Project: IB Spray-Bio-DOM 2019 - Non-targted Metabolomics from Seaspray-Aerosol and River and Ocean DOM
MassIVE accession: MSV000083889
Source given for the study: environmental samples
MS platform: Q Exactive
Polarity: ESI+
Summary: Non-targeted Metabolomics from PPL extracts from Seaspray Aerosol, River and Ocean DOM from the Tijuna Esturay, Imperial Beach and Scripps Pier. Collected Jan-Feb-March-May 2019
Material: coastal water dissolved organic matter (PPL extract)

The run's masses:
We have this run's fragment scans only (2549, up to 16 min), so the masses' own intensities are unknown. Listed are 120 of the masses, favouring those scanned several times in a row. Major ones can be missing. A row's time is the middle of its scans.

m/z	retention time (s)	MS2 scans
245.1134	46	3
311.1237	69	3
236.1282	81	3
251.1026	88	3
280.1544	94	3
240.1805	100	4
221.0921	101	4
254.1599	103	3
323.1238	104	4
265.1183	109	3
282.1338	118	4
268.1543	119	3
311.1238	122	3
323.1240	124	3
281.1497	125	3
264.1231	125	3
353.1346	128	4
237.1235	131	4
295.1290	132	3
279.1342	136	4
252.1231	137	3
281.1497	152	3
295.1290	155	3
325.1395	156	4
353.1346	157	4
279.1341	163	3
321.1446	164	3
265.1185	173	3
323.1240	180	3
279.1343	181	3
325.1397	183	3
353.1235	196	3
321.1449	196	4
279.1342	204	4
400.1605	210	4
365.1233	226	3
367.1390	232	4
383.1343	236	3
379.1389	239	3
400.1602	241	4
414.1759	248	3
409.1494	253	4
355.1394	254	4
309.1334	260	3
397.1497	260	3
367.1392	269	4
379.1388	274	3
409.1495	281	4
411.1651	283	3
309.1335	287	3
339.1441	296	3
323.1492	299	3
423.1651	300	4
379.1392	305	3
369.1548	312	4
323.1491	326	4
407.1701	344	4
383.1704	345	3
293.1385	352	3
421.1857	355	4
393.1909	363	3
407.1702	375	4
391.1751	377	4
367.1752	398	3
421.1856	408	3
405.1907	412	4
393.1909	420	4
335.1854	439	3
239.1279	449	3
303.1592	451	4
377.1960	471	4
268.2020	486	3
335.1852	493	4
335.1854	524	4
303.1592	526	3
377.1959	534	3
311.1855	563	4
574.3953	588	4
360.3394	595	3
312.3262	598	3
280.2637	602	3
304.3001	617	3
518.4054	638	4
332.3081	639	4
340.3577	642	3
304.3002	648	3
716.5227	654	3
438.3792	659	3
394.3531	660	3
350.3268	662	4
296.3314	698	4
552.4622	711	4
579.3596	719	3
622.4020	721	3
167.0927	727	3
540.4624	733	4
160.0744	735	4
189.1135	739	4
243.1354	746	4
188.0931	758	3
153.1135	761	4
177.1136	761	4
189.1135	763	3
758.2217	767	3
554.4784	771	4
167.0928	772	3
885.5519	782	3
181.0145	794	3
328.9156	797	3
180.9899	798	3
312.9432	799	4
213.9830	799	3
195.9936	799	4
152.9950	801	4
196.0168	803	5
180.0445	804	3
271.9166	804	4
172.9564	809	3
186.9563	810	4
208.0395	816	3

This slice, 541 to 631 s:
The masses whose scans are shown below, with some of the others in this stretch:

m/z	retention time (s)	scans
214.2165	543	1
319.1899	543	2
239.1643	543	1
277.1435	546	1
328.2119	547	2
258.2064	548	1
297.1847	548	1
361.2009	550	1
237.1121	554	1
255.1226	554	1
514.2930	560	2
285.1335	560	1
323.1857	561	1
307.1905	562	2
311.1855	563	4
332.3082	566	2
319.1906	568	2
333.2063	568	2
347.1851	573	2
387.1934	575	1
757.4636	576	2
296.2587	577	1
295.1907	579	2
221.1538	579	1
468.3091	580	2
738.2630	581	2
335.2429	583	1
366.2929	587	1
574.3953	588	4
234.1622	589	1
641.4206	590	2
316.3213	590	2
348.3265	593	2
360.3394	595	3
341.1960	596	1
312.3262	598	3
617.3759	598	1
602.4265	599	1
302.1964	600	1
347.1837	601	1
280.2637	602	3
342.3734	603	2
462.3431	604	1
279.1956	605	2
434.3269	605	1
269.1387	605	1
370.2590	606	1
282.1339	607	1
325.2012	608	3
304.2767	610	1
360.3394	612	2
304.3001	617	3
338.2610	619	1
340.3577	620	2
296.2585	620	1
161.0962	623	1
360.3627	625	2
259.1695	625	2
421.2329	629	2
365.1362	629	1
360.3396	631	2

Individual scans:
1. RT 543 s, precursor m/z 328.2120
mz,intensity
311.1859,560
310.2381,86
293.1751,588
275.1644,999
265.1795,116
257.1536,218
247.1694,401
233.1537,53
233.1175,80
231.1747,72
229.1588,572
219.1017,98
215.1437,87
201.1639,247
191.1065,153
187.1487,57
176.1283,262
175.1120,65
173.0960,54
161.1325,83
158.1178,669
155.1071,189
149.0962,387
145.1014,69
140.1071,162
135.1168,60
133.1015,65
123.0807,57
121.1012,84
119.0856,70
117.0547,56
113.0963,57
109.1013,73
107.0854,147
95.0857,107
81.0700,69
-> Ion formula C17H30NO5+; adduct and structure open. Confidence 1.00.

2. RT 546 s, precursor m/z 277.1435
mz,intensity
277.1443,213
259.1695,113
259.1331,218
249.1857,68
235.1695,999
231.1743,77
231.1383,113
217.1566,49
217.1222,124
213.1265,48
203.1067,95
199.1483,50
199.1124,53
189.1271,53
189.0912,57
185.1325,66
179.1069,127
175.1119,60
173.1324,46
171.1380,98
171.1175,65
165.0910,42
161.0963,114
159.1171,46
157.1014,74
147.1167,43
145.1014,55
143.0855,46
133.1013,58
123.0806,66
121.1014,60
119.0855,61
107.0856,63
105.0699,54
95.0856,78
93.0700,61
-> Losses from the precursor: H2O to 259.1331, CH2O2 to 231.1383, C2H4O2 to 217.1222. Assigned ions: 259.1331 C16H19O3+, 231.1383 C15H19O2+, 217.1222 C14H17O2+, 203.1067 C13H15O2+, 179.1069 C11H15O2+, 161.0963 C11H13O+. Ion formula C16H21O4+; adduct and structure open.

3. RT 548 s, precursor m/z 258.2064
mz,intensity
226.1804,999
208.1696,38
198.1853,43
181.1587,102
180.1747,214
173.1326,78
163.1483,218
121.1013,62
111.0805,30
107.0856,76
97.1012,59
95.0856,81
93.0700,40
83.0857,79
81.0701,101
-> Ion formula C14H28NO3+; adduct and structure open. Confidence 1.00. Class: Fatty Acyls.

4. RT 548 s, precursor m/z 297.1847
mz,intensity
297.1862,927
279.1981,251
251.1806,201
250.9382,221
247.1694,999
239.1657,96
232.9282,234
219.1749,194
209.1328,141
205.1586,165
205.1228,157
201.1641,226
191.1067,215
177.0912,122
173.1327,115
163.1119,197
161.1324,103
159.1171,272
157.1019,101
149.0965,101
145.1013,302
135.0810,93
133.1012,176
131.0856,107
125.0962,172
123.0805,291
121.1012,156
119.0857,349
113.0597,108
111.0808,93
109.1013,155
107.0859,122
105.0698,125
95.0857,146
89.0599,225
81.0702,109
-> Ion formula C20H25O2+; adduct and structure open. Confidence 0.99.

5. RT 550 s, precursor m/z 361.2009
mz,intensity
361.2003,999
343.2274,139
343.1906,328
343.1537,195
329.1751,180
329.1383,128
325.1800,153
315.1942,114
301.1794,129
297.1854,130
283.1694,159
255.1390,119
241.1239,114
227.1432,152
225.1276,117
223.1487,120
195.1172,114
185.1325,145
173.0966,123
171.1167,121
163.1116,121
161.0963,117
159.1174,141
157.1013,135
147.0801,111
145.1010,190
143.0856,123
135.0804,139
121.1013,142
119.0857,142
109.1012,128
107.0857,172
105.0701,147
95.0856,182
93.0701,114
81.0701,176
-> Fragment formulas: 343.1906 C21H27O4+, 329.1751 C20H25O4+, 145.1010 C11H13+, 107.0857 C8H11+, 95.0856 C7H11+, 81.0701 C6H9+. Ion formula C21H29O5+; adduct and structure open. Confidence 1.00.

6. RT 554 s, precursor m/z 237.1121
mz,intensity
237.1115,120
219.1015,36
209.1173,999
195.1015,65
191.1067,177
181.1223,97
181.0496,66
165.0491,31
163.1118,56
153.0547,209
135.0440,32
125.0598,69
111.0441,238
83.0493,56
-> Ion formula C13H17O4+; adduct and structure open. Confidence 0.99.

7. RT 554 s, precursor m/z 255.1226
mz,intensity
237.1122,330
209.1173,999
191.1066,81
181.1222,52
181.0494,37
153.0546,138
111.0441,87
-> Ion formula C13H19O5+; adduct and structure open. Confidence 1.00.

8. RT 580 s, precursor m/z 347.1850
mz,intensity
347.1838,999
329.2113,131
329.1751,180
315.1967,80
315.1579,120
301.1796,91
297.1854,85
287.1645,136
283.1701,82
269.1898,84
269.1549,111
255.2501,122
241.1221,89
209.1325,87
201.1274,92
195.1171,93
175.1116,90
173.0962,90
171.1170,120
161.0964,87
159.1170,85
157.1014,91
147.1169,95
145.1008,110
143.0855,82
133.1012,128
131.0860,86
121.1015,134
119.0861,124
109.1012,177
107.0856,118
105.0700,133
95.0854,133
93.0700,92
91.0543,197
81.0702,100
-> Losses from the precursor: H2O to 329.1751, CH4O to 315.1579, C2H4O2 to 287.1645, C6H10O4 to 201.1274. Tentative composition C20H27O5+. A better scan would help confirm this. Confidence 0.90.

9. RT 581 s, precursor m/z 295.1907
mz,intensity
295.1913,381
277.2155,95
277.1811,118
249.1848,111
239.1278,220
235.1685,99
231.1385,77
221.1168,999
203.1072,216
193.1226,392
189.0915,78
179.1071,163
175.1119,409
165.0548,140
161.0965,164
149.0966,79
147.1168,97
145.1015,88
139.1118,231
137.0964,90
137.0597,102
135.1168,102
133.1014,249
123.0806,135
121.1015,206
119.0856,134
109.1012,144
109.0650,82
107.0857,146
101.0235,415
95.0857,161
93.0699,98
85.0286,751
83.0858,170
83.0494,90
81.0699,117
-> Losses from the precursor: H2O to 277.1811, CH2O2 to 249.1848, C4H8 to 239.1278. Likely formula C17H26O4 ([M+H]+, ion C17H27O4+). Confidence 0.84.

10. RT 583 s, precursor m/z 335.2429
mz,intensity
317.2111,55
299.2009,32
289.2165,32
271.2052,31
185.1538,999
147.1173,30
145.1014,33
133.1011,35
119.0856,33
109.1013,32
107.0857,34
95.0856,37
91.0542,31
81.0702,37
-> [M+H]+ of C17H34O6; a weak lead is 2-[2-[2-(2-hydroxyethoxy)ethoxy]ethoxy]ethyl nonanoate, CCCCCCCCC(=O)OCCOCCOCCOCCO or something close to it. Confidence 0.50. Class: Fatty Acyls.
Structure candidates for C17H34O6 [M+H]+, most likely first: 2-[2-[2-(2-hydroxyethoxy)ethoxy]ethoxy]ethyl nonanoate, CCCCCCCCC(=O)OCCOCCOCCOCCO: 0.16; something else: 0.84

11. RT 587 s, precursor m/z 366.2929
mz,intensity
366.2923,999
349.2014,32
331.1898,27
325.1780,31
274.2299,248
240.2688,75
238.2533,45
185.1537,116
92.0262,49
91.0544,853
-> Likely formula C23H41ClN ([M]+, ion C23H41ClN+). Confidence 0.82. Class: Benzene and substituted derivatives.
Structure candidates for C23H41ClN [M]+, most likely first: CCCCCCCCCCCCCC(Cl)[N+](C)(C)Cc1ccccc1 (in silico): 0.11; CCCCCCCCCCCCC(Cl)C[N+](C)(C)Cc1ccccc1 (in silico): 0.04; something else: 0.85

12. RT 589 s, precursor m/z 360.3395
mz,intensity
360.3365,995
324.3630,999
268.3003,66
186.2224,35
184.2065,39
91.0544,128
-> Losses from the precursor: HCl to 324.3630. By mass alone: 91.0544 C7H7+. Candidate ion formulas, none certain: C22H47ClN+, score 0.10. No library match.

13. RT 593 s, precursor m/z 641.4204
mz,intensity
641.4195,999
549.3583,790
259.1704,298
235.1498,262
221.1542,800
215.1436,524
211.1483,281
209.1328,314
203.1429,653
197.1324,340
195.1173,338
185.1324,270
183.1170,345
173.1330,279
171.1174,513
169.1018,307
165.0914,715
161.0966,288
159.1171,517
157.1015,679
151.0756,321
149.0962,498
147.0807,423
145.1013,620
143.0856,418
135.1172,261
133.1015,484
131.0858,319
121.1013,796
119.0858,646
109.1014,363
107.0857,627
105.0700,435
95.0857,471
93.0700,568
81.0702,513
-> Peaks explained: 549.3583 C35H49O5+, 221.1542 C14H21O2+, 203.1429 C14H19O+, 165.0914 C10H13O2+, 157.1015 C12H13+, 121.1013 C9H13+. Ion formula C42H57O5+; adduct and structure open. Confidence 0.95. Class: Prenol lipids.
Structure candidates for C42H58O6 [M+H-H2O]+, most likely first: Fucoxanthin, CC(=O)OC1CC(C)(C)C(=C=CC(C)=CC=CC(C)=CC=CC=C(C)C=CC=C(C)C(=O)CC23OC2(C)CC(O)CC3(C)C)C(C)(O)C1: 0.23; something else: 0.77

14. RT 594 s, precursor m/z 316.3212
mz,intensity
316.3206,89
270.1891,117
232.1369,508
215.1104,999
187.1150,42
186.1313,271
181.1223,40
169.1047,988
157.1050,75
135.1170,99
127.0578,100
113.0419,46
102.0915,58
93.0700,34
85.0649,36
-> Likely formula C19H38O2 ([M+NH4]+, ion C19H42NO2+). Much of the strong signal is not assigned to this ion.

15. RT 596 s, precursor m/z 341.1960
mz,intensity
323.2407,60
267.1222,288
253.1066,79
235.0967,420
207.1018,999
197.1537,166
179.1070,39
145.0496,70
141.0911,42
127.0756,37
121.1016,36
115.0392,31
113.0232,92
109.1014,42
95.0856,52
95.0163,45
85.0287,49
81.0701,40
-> Likely formula C18H28O6 ([M+H]+, ion C18H29O6+). Confidence 0.88.

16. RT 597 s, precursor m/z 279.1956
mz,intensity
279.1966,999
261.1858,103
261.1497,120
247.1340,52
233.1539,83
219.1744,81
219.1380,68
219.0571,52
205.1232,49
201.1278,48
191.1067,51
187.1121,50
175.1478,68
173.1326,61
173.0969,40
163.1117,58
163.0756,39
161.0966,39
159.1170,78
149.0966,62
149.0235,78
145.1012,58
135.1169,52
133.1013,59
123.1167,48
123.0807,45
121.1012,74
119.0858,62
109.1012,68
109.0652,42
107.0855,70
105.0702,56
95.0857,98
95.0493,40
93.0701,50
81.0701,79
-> Losses from the precursor: H2O to 261.1858, C2H6O to 233.1539, C2H4O2 to 219.1744. Fragments: 261.1858 C17H25O2+, 95.0857 C7H11+. Ion formula C17H27O3+; adduct and structure open. Confidence 1.00.

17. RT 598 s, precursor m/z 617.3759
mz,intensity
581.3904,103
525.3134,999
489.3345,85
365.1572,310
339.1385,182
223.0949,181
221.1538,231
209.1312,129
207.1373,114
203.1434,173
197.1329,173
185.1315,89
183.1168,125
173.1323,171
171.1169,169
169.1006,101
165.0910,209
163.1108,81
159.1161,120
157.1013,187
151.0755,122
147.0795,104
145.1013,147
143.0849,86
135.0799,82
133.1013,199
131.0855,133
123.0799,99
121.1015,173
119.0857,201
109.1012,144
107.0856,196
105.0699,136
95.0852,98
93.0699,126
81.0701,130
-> By mass alone: 157.1013 C12H13+, 133.1013 C10H13+, 121.1015 C9H13+, 119.0857 C9H11+, 107.0856 C8H11+. Formula: undetermined. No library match.

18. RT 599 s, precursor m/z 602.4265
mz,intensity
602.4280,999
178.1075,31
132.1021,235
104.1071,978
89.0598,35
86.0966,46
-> By mass alone: 132.1021 C6H14NO2+, 104.1071 C5H14NO+. Candidate ion formulas, none certain: C32H60NO9+, score 0.82. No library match.

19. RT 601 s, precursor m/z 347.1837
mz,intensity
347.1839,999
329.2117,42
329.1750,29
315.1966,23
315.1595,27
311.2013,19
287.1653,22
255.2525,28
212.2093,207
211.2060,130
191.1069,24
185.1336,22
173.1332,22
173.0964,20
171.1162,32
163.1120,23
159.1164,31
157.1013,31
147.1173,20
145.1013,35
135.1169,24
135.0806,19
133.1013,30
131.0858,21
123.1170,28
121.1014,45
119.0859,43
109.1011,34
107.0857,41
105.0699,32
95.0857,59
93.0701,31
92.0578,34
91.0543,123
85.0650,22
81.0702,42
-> Tentative composition C18H28NaO5+. Confidence 0.75.

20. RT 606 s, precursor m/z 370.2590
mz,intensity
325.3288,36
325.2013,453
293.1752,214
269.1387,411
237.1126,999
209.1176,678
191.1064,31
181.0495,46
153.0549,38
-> Losses from the precursor: C2H7N to 325.2013. Tentative composition C20H36NO5+. Confidence 0.58.

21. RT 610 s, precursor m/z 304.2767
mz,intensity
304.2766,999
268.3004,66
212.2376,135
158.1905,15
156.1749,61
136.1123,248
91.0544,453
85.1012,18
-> Losses from the precursor: HCl to 268.3004. Tentative composition C18H39ClN+.

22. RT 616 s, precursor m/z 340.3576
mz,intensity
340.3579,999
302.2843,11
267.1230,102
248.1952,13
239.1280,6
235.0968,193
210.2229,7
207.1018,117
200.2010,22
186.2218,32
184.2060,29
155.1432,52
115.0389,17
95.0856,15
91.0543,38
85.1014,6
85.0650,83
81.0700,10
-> Ion formula C22H46NO+; adduct and structure open. A better scan would help confirm this.

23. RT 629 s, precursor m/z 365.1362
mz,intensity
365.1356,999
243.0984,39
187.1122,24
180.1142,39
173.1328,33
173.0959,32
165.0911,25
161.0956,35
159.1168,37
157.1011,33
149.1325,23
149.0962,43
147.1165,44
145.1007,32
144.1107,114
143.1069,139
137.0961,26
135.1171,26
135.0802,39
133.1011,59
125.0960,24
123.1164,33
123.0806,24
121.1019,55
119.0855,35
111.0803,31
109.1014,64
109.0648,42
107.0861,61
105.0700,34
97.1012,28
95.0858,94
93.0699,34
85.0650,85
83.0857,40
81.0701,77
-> Likely formula C20H22O5 ([M+Na]+, ion C20H22NaO5+). A better scan would help confirm this. Confidence 0.84.

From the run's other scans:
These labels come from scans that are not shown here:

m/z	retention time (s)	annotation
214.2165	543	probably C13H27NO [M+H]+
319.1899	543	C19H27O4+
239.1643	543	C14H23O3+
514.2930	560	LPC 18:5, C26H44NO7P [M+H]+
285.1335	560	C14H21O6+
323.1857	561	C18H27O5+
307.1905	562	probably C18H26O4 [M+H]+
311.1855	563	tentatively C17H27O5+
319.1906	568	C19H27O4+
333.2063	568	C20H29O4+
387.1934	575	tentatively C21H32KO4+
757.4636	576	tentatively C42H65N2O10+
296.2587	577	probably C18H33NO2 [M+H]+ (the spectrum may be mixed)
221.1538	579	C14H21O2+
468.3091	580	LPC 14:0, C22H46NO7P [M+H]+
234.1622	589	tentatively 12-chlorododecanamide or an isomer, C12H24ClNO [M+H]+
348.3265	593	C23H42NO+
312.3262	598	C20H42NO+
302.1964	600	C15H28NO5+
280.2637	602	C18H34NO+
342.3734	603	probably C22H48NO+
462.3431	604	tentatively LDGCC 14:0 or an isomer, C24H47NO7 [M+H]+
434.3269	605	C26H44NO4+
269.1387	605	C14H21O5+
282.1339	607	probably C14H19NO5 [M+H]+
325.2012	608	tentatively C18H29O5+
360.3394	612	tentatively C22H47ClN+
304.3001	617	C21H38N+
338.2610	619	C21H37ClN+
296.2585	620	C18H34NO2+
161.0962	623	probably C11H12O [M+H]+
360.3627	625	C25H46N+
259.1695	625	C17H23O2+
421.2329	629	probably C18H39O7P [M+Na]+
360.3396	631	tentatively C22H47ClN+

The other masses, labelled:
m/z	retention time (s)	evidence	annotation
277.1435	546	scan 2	probably C16H21O4+
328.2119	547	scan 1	C17H30NO5+
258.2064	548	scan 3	C14H28NO3+
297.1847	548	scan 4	C20H25O2+
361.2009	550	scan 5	C21H29O5+
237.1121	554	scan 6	C13H17O4+
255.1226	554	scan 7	C13H19O5+
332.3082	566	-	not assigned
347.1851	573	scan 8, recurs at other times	tentatively C20H27O5+ (perhaps background, or a peak's tail)
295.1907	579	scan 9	probably C17H26O4 [M+H]+
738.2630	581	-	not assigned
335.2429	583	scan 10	tentatively 2-[2-[2-(2-hydroxyethoxy)ethoxy]ethoxy]ethyl nonanoate or an isomer, C17H34O6 [M+H]+, usually a lab contaminant
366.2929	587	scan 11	probably C23H41ClN [M]+
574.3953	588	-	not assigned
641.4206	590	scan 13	C42H57O5+
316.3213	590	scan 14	probably C19H38O2 [M+NH4]+ (the spectrum may be mixed)
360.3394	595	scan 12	not assigned
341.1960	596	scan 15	probably C18H28O6 [M+H]+
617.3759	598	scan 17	not assigned
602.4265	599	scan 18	not assigned
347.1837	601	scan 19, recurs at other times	tentatively C18H28NaO5+ (perhaps background, or a peak's tail)
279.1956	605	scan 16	C17H27O3+
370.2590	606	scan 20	tentatively C20H36NO5+
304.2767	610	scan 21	tentatively C18H39ClN+
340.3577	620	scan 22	probably C22H46NO+
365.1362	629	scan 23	probably C20H22O5 [M+Na]+